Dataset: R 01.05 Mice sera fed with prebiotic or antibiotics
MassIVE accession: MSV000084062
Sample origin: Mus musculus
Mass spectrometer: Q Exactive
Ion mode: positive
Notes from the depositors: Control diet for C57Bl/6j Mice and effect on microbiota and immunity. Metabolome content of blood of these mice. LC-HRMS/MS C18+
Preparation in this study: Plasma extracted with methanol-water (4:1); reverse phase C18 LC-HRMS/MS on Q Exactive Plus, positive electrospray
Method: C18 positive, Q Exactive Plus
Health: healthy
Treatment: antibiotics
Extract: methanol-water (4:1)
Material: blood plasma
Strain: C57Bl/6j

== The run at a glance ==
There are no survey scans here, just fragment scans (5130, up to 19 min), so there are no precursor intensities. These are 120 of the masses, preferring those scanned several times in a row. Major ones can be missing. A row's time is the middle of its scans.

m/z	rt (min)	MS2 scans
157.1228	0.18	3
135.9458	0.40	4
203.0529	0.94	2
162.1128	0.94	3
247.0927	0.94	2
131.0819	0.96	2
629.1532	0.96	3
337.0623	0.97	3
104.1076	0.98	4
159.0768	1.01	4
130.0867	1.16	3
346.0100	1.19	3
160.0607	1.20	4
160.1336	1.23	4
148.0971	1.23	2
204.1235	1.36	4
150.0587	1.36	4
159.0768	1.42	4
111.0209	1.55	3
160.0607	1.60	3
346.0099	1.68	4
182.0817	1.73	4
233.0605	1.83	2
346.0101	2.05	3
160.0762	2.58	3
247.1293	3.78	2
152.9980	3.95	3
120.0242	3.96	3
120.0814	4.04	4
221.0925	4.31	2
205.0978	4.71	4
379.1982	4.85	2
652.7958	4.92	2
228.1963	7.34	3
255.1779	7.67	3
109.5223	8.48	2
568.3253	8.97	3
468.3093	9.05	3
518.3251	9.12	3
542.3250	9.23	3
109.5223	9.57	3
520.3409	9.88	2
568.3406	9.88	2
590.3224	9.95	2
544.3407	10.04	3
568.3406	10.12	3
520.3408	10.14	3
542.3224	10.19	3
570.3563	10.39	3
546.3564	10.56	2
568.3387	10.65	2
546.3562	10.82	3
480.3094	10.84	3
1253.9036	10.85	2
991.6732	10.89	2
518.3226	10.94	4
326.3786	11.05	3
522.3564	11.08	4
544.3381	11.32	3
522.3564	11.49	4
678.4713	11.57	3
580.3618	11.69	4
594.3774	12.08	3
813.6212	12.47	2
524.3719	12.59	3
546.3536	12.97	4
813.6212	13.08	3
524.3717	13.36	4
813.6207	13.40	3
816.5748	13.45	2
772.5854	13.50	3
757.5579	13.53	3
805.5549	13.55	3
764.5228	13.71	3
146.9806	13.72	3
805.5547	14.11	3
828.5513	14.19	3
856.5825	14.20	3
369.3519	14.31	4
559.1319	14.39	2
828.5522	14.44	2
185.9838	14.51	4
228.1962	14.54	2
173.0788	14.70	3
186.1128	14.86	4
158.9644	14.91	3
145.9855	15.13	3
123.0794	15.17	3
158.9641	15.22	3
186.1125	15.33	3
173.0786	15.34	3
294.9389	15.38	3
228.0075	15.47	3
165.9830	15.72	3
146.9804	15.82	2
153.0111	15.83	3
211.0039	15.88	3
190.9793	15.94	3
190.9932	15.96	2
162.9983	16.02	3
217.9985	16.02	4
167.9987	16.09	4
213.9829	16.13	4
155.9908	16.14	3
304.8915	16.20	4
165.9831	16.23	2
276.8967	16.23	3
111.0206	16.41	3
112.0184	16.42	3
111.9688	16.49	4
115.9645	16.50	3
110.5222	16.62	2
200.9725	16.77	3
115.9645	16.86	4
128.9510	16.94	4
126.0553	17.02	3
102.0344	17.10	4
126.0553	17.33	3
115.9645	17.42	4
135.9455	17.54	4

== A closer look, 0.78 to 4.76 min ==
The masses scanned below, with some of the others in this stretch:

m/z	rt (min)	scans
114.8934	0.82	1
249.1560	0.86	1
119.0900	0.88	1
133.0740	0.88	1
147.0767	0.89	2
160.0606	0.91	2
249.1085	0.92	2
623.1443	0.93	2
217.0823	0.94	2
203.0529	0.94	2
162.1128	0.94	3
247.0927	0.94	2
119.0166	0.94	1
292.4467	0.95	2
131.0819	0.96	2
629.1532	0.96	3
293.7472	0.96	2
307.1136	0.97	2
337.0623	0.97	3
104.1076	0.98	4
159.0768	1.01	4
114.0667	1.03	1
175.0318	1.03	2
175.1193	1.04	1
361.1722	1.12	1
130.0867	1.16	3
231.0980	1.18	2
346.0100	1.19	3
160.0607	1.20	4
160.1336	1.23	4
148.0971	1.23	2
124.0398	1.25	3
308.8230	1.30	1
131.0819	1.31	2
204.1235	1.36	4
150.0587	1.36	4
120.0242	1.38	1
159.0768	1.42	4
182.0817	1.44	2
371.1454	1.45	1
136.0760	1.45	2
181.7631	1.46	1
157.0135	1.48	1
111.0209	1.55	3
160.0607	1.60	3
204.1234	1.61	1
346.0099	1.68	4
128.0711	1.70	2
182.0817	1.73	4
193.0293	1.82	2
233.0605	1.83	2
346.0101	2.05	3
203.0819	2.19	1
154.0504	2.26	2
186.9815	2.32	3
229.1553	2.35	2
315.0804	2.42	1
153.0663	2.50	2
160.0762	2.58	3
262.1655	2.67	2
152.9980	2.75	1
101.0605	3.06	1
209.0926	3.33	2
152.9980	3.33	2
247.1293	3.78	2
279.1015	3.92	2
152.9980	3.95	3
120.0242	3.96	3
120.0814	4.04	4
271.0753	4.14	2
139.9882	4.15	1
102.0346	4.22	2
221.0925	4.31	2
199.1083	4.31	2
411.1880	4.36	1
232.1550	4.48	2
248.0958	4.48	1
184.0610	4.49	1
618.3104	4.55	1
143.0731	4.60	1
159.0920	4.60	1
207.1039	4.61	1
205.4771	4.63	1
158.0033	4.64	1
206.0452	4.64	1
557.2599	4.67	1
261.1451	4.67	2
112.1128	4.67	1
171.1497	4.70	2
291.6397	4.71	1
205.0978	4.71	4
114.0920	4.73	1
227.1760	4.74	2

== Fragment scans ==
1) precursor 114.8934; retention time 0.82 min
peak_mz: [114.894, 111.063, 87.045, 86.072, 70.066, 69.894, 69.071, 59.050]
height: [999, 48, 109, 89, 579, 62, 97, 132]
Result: Not annotated.

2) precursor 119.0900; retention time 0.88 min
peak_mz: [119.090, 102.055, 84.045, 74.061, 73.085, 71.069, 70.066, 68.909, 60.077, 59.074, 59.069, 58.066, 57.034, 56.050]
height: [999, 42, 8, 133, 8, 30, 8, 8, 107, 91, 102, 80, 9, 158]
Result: Neutral losses: C2H4O2 to 59.069.

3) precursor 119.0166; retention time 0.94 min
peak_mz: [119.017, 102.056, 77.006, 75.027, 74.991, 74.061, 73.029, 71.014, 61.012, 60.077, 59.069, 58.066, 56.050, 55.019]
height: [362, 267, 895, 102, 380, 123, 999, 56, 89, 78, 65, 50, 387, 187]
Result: Neutral losses: C2H2O to 77.006, CO2 to 75.027. Fragments with one fitting formula: 73.029 C3H5O2+, 71.014 C3H3O2+, 55.019 C3H3O+.

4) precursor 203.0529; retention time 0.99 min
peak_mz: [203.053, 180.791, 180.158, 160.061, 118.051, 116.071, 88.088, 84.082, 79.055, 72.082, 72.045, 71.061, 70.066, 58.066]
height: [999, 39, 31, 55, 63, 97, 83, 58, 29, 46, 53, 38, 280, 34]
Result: Fragments with one fitting formula: 79.055 C6H7+, 72.045 C3H6NO+, 71.061 C3H7N2+.

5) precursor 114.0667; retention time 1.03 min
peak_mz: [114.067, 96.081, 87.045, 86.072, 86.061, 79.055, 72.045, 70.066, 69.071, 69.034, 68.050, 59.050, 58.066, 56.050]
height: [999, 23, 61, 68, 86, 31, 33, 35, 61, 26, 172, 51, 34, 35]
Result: Composition C4H8N3O+; not identified further.

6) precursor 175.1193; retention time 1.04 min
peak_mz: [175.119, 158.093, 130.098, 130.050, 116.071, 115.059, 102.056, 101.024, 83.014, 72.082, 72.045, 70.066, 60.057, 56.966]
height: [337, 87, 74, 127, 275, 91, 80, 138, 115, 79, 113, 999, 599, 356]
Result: Ion C6H15N4O2+, likely [M+H]+ of C6H14N4O2; structure open. (p = 0.83).
Annotated peaks:
m/z 70.066 C4H8N+
m/z 72.045 C3H6NO+
m/z 72.082 C4H10N+
m/z 83.014 C4H3O2+
m/z 102.056 C4H8NO2+ (C2H7N3 lost)
m/z 116.071 C5H10NO2+ (CH5N3 lost)
m/z 130.098 C5H12N3O+ (CH3NO lost)
m/z 158.093 C6H12N3O2+ (NH3 lost)
m/z 175.119 C6H15N4O2+ (precursor)
Ranked candidates for C6H14N4O2 [M+H]+:
0.43 Arginine, NC(N)=NCCCC(N)C(=O)O
0.57 other

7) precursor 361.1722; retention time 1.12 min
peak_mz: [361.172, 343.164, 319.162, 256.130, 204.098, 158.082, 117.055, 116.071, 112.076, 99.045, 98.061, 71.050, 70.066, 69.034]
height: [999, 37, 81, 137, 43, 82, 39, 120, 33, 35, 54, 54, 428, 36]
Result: Ion C14H25N4O7+, likely [M+H]+ of C14H24N4O7; structure open. (p = 0.85). Class: Carboxylic acids and derivatives.
Annotated peaks:
m/z 69.034 C4H5O+
m/z 70.066 C4H8N+
m/z 71.050 C4H7O+
m/z 98.061 C5H8NO+
m/z 99.045 C5H7O2+
m/z 112.076 C6H10NO+
m/z 116.071 C5H10NO2+
m/z 117.055 C5H9O3+
m/z 158.082 C7H12NO3+
m/z 204.098 C7H14N3O4+
m/z 256.130 C11H18N3O4+
m/z 319.162 C12H23N4O6+ (C2H2O lost)
m/z 343.164 C14H23N4O6+ (H2O lost)
m/z 361.172 C14H25N4O7+ (precursor)
Ranked candidates for C14H24N4O7 [M+H]+:
0.20 CC(=O)NC(CCCN=C1NC(=O)C(CC(O)C(O)CO)N1)C(=O)O (in silico)
0.80 other

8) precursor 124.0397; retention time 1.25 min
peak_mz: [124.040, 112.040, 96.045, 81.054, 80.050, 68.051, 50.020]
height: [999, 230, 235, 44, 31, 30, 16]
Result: Ion C6H6NO2+, likely [M+H]+ of C6H5NO2; structure open. (p = 0.78).
Annotated peaks:
m/z 68.051 C4H6N+ (C2O2 lost)
m/z 80.050 C5H6N+ (CO2 lost)
m/z 96.045 C5H6NO+ (CO lost)
m/z 124.040 C6H6NO2+ (precursor)

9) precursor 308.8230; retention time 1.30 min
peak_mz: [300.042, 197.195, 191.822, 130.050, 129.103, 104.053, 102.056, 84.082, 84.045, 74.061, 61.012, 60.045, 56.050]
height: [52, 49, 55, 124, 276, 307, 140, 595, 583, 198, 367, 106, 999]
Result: Fragments with one fitting formula: 102.056 C4H8NO2+, 84.082 C5H10N+, 84.045 C4H6NO+, 74.061 C3H8NO+, 60.045 C2H6NO+, 56.050 C3H6N+.

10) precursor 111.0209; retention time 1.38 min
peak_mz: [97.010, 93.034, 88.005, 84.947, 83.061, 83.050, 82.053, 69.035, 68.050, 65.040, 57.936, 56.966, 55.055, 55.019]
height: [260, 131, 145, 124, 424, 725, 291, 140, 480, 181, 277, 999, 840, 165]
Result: Fragments with one fitting formula: 55.019 C3H3O+.

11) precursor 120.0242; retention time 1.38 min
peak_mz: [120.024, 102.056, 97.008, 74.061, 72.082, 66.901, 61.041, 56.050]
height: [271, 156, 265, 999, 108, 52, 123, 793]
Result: Not annotated.

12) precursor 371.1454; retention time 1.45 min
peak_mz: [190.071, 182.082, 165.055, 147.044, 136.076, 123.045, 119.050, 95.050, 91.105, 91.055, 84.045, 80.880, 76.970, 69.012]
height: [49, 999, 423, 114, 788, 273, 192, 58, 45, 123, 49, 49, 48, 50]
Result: Ranked ion formulas (unconfirmed): C16H23N2O8+, score 0.72; C17H27N2O3S2+, score 0.14. If right, neutral C16H22N2O8, [M+H]+. Under C16H23N2O8+: assigned ions: 182.082 C9H12NO3+, 165.055 C9H9O3+, 147.044 C9H7O2+, 136.076 C8H10NO+, 123.045 C7H7O2+, 119.050 C8H7O+, 95.050 C6H7O+, 91.055 C7H7+, 84.045 C4H6NO+.

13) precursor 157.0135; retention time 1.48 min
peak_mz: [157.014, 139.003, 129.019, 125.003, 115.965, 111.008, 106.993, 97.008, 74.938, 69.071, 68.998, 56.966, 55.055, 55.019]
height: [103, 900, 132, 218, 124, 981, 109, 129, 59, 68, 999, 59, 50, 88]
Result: Ion C6H5O5+, likely [M+H]+ of C6H4O5; structure open. (p = 0.84).
Annotated peaks:
m/z 55.019 C3H3O+
m/z 68.998 C3HO2+ (C3H4O3 lost)
m/z 111.008 C5H3O3+ (CH2O2 lost)
m/z 129.019 C5H5O4+ (CO lost)
m/z 157.014 C6H5O5+ (precursor)
Ranked candidates for C6H4O5 [M+H]+:
0.11 2-hydroxy-6-oxopyran-4-carboxylic acid, O=C(O)c1cc(O)oc(=O)c1
0.08 2,5-Furandicarboxylic acid, O=C(O)c1ccc(C(=O)O)o1
0.06 4-hydroxy-6-oxopyran-3-carboxylic acid, O=C(O)c1coc(=O)cc1O
0.05 4-hydroxy-6-oxopyran-2-carboxylic acid, O=C(O)c1cc(O)cc(=O)o1
0.70 other

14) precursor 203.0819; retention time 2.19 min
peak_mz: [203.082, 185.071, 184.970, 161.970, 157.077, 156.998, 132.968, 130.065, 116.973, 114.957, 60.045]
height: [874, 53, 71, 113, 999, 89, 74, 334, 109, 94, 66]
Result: Composition C11H11N2O2+; not identified further. This scan alone may not settle the call. (p = 0.97).
Annotated peaks:
m/z 60.045 C2H6NO+
m/z 130.065 C9H8N+ (C2H3NO2 lost)
m/z 157.077 C10H9N2+ (CH2O2 lost)
m/z 203.082 C11H11N2O2+ (precursor)

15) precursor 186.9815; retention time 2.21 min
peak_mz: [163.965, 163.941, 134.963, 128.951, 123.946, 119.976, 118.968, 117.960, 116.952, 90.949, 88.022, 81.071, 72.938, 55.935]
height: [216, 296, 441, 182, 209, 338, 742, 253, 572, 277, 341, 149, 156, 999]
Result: Likely inorganic or metal-containing ion. (p = 0.80)

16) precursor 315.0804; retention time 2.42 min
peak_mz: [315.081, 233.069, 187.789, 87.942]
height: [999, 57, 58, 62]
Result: Composition C10H16N2NaO8+; not identified further. Another ion of the same compound would help confirm this.

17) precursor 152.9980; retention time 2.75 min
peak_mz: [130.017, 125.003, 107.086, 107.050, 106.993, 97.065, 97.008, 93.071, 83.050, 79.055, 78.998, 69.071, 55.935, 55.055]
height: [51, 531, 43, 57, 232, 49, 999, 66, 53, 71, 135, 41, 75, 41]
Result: Likely metal adduct ion. (p = 0.77)

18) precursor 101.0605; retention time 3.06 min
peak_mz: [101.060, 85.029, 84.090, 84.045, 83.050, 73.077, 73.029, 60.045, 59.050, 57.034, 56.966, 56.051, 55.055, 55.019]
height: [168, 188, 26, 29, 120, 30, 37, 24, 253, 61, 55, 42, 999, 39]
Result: Ion C5H9O2+, likely [M+H]+ of C5H8O2; structure open. (p = 0.89). Class: Lactones.
Annotated peaks:
m/z 55.055 C4H7+ (CH2O2 lost)
m/z 57.034 C3H5O+ (C2H4O lost)
m/z 59.050 C3H7O+ (C2H2O lost)
m/z 83.050 C5H7O+ (H2O lost)
m/z 85.029 C4H5O2+ (CH4 lost)
m/z 101.060 C5H9O2+ (precursor)
Ranked candidates for C5H8O2 [M+H]+:
0.38 5-valerolactone, O=C1CCCCO1
0.07 2(3H)-Furanone, dihydro-3-methyl-, (R)-, CC1CCOC1=O
0.06 Acetylacetone, CC(=O)CC(C)=O
0.06 CCC(=O)C(C)=O
0.05 Gamma-Valerolactone, CC1CCC(=O)O1
0.38 other

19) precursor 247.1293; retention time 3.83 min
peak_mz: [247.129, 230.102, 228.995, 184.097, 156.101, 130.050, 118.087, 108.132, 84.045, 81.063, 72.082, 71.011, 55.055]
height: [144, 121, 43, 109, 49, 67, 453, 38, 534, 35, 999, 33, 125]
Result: [M+H]+ of C10H18N2O5, probably gamma-glutamylvaline, CC(C)C(NC(=O)CCC(N)C(=O)O)C(=O)O. (p = 0.71). Class: Carboxylic acids and derivatives.
Annotated peaks:
m/z 55.055 C4H7+
m/z 72.082 C4H10N+ valine immonium
m/z 84.045 C4H6NO+
m/z 118.087 C5H12NO2+ from *NC(C(=O)O)C(C)C
m/z 130.050 C5H8NO3+ from *C(=O)CCC(N)C(=O)O
m/z 184.097 C9H14NO3+ (CH5NO2 lost)
m/z 247.129 C10H19N2O5+ (precursor)
Ranked candidates for C10H18N2O5 [M+H]+:
0.71 gamma-glutamylvaline, CC(C)C(NC(=O)CCC(N)C(=O)O)C(=O)O
0.04 2-amino-5-[[(1S)-1-carboxybutyl]amino]-5-oxopentanoic acid, CCCC(NC(=O)CCC(N)C(=O)O)C(=O)O
0.25 other

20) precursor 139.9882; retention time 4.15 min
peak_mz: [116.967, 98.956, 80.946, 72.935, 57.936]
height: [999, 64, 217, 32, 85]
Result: Likely inorganic or metal-containing ion. (p = 0.80)

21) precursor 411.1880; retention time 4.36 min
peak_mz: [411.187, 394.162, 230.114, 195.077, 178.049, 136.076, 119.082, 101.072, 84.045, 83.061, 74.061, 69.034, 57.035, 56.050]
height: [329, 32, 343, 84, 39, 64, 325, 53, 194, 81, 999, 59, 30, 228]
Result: [M+H]+ of C18H26N4O7; a weak lead is Thr-Gln-Tyr, CC(O)C(N)C(=O)NC(CCC(N)=O)C(=O)NC(Cc1ccc(O)cc1)C(=O)O or something close to it. (p = 0.63). Class: Polypeptides.
Annotated peaks:
m/z 56.050 C3H6N+
m/z 69.034 C4H5O+
m/z 74.061 C3H8NO+
m/z 83.061 C4H7N2+
m/z 84.045 C4H6NO+
m/z 101.072 C4H9N2O+
m/z 119.082 C4H11N2O2+
m/z 136.076 C8H10NO+
m/z 195.077 C9H11N2O3+
m/z 230.114 C9H16N3O4+
m/z 411.187 C18H27N4O7+ (precursor)

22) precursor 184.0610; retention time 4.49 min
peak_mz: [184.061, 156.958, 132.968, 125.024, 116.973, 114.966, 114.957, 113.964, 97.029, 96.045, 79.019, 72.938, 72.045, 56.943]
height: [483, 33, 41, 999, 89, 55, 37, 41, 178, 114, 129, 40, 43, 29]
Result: Tentatively 5-(acetamidomethyl)furan-2-carboxylic acid, CC(=O)NCc1ccc(C(=O)O)o1 (C8H9NO4, [M+H]+). (p = 0.64). Class: Furans.
Annotated peaks:
m/z 72.045 C3H6NO+
m/z 79.019 C5H3O+
m/z 96.045 C5H6NO+ (C3H4O3 lost)
m/z 97.029 C5H5O2+ (C3H5NO2 lost)
m/z 125.024 C6H5O3+ (C2H5NO lost)
m/z 184.061 C8H10NO4+ (precursor)
Ranked candidates for C8H9NO4 [M+H]+:
0.64 5-(acetamidomethyl)furan-2-carboxylic acid, CC(=O)NCc1ccc(C(=O)O)o1
0.36 other

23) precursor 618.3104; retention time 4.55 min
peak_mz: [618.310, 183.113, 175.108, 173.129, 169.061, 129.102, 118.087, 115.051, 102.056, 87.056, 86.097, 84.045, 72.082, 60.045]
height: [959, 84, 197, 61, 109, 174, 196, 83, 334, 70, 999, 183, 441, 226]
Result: Fragments with one fitting formula: 169.061 C7H9N2O3+, 118.087 C5H12NO2+, 115.051 C4H7N2O2+, 102.056 C4H8NO2+, 87.056 C3H7N2O+, 86.097 C5H12N+, 84.045 C4H6NO+, 72.082 C4H10N+, 60.045 C2H6NO+.

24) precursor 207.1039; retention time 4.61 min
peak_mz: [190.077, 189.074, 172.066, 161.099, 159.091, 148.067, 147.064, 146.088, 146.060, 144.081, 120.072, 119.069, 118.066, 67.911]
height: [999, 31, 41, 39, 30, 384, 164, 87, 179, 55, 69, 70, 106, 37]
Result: Tentative composition C11H13N2O2+. The selected precursor is its M+2 isotope peak.

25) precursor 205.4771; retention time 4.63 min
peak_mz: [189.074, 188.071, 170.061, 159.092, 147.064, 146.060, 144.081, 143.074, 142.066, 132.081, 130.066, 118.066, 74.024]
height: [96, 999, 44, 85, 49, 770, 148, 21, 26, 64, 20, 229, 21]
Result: Not annotated.

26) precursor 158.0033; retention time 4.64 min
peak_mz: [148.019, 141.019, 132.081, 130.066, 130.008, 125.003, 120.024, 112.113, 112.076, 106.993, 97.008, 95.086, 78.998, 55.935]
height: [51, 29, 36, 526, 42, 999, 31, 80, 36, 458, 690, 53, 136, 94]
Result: Unknown.

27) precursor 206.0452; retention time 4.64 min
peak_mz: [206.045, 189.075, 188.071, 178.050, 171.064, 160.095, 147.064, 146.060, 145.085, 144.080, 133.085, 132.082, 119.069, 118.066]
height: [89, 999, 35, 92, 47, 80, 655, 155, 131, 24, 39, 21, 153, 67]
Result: Tentative composition C10H8NO4+. This scan alone may not settle the call. Much of the strong signal is not assigned to this ion.

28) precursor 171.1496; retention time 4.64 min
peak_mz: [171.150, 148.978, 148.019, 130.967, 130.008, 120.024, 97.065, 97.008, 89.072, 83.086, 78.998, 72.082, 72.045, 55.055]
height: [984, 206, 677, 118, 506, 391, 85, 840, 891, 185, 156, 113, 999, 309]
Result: Ion C9H19N2O+, likely [M+H]+ of C9H18N2O; structure open.

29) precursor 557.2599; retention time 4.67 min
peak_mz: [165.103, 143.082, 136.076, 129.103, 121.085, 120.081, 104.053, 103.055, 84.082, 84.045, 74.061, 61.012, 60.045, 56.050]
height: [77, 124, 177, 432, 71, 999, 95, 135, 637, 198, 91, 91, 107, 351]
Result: Tentative composition C28H37N4O8+. This spectrum alone may not be enough to confirm it. (p = 0.55).
Annotated peaks:
m/z 56.050 C3H6N+
m/z 60.045 C2H6NO+
m/z 74.061 C3H8NO+
m/z 84.045 C4H6NO+
m/z 84.082 C5H10N+
m/z 103.055 C8H7+
m/z 120.081 C8H10N+
m/z 129.103 C6H13N2O+
m/z 136.076 C8H10NO+
m/z 143.082 C6H11N2O2+
m/z 165.103 C9H13N2O+
Ranked candidates for C28H36N4O8 [M+H]+:
0.12 CC(C)C(N)C(=O)NC(CCC(=O)O)C(=O)NC(Cc1ccc(O)cc1)C(=O)NC(Cc1ccccc1)C(=O)O
0.88 other

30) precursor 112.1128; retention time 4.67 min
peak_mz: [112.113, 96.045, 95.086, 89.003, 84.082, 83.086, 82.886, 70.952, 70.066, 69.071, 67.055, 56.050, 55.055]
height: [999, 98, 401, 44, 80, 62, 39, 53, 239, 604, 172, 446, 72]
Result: Ion C7H14N+, likely [M+H]+ of C7H13N; structure open. (p = 0.82).
Annotated peaks:
m/z 55.055 C4H7+ (C3H7N lost)
m/z 56.050 C3H6N+ (C4H8 lost)
m/z 67.055 C5H7+ (C2H7N lost)
m/z 69.071 C5H9+ (C2H5N lost)
m/z 70.066 C4H8N+ (C3H6 lost)
m/z 83.086 C6H11+ (CH3N lost)
m/z 84.082 C5H10N+ (C2H4 lost)
m/z 95.086 C7H11+ (NH3 lost)
m/z 112.113 C7H14N+ (precursor)

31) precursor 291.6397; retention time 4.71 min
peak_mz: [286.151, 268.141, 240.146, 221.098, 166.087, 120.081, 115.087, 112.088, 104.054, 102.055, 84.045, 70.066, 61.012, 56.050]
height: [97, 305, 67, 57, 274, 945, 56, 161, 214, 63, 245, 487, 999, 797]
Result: Fragments with one fitting formula: 84.045 C4H6NO+, 70.066 C4H8N+, 56.050 C3H6N+.

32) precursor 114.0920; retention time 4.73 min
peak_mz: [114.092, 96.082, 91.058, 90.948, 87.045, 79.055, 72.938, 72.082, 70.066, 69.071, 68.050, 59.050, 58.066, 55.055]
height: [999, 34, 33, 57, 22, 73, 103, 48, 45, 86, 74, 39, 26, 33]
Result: Ion C6H12NO+, likely [M+H]+ of C6H11NO; structure open. (p = 0.83).
Annotated peaks:
m/z 55.055 C4H7+ (C2H5NO lost)
m/z 58.066 C3H8N+ (C3H4O lost)
m/z 59.050 C3H7O+ (C3H5N lost)
m/z 68.050 C4H6N+ (C2H6O lost)
m/z 69.071 C5H9+ (CH3NO lost)
m/z 70.066 C4H8N+ (C2H4O lost)
m/z 72.082 C4H10N+ (C2H2O lost)
m/z 79.055 C6H7+ (H2O + NH3 lost)
m/z 96.082 C6H10N+ (H2O lost)
m/z 114.092 C6H12NO+ (precursor)
Ranked candidates for C6H11NO [M+H]+:
0.45 Caprolactam, OC1=NCCCCC1
0.55 other

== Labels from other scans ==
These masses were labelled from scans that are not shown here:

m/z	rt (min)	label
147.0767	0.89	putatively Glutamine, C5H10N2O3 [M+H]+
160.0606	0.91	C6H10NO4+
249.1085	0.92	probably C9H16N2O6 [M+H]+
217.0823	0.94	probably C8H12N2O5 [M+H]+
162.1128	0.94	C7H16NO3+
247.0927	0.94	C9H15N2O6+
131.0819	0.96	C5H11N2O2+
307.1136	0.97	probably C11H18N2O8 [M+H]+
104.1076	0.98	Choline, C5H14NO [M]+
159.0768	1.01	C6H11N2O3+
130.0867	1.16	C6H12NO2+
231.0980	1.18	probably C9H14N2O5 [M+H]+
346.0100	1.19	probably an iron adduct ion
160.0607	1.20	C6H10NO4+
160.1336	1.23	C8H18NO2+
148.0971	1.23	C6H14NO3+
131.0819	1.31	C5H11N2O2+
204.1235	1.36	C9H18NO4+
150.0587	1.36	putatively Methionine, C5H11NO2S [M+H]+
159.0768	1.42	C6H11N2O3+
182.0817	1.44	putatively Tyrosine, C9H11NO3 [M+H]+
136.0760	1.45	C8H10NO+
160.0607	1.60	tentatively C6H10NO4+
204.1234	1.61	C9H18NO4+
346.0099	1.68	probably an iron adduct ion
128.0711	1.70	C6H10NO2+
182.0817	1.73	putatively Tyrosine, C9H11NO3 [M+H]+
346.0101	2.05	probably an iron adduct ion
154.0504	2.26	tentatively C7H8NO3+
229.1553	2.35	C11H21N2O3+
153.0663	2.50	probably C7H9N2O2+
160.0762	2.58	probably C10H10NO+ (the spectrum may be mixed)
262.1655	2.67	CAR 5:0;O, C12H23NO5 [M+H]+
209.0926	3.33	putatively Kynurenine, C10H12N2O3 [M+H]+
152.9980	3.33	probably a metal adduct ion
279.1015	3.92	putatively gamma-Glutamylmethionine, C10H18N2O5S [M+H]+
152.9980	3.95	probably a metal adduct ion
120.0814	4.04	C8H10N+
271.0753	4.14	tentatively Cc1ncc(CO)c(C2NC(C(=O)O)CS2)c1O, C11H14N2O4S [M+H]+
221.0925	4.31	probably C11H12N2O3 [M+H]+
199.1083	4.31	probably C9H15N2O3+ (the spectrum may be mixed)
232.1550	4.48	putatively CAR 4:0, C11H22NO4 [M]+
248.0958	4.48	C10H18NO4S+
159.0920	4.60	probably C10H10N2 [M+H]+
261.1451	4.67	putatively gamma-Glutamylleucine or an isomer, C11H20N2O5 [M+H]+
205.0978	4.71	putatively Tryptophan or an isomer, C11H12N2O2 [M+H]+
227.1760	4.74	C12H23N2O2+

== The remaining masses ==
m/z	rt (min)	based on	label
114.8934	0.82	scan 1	no label
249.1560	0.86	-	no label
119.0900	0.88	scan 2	no label
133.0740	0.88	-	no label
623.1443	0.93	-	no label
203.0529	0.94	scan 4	no label
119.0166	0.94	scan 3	no label
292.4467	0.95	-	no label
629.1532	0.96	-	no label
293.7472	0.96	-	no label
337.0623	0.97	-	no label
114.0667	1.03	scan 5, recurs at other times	probably C4H8N3O+ (perhaps background, or a peak's tail)
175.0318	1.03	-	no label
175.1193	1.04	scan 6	probably C6H14N4O2 [M+H]+
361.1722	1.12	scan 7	probably C14H24N4O7 [M+H]+
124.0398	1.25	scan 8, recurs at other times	probably C6H5NO2 [M+H]+ (perhaps background, or a peak's tail)
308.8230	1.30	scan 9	no label
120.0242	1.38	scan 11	no label
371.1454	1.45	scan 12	no label
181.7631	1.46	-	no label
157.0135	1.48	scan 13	probably C6H4O5 [M+H]+
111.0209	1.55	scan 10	no label
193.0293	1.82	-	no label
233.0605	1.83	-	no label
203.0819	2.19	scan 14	probably C11H11N2O2+
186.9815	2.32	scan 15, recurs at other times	probably an inorganic or metal-containing ion (perhaps background, or a peak's tail)
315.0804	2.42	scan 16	probably C10H16N2NaO8+
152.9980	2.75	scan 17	probably a metal adduct ion
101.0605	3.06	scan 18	probably C5H8O2 [M+H]+
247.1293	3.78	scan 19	likely gamma-glutamylvaline, C10H18N2O5 [M+H]+
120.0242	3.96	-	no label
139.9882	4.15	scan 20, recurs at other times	probably an inorganic or metal-containing ion (perhaps background, or a peak's tail)
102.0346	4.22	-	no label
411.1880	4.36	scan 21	tentatively Thr-Gln-Tyr or an isomer, C18H26N4O7 [M+H]+
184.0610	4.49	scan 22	tentatively 5-(acetamidomethyl)furan-2-carboxylic acid, C8H9NO4 [M+H]+
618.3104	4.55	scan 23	no label
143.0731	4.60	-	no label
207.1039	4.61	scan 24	perhaps an isotope peak of C11H13N2O2+
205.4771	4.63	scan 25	no label
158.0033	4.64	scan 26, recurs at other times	no label (perhaps background, or a peak's tail)
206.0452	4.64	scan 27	tentatively C10H8NO4+ (the spectrum may be mixed)
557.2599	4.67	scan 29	tentatively C28H37N4O8+
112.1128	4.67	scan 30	probably C7H13N [M+H]+
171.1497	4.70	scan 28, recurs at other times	probably C9H18N2O [M+H]+ (perhaps background, or a peak's tail)
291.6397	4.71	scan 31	no label
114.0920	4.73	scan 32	probably C6H11NO [M+H]+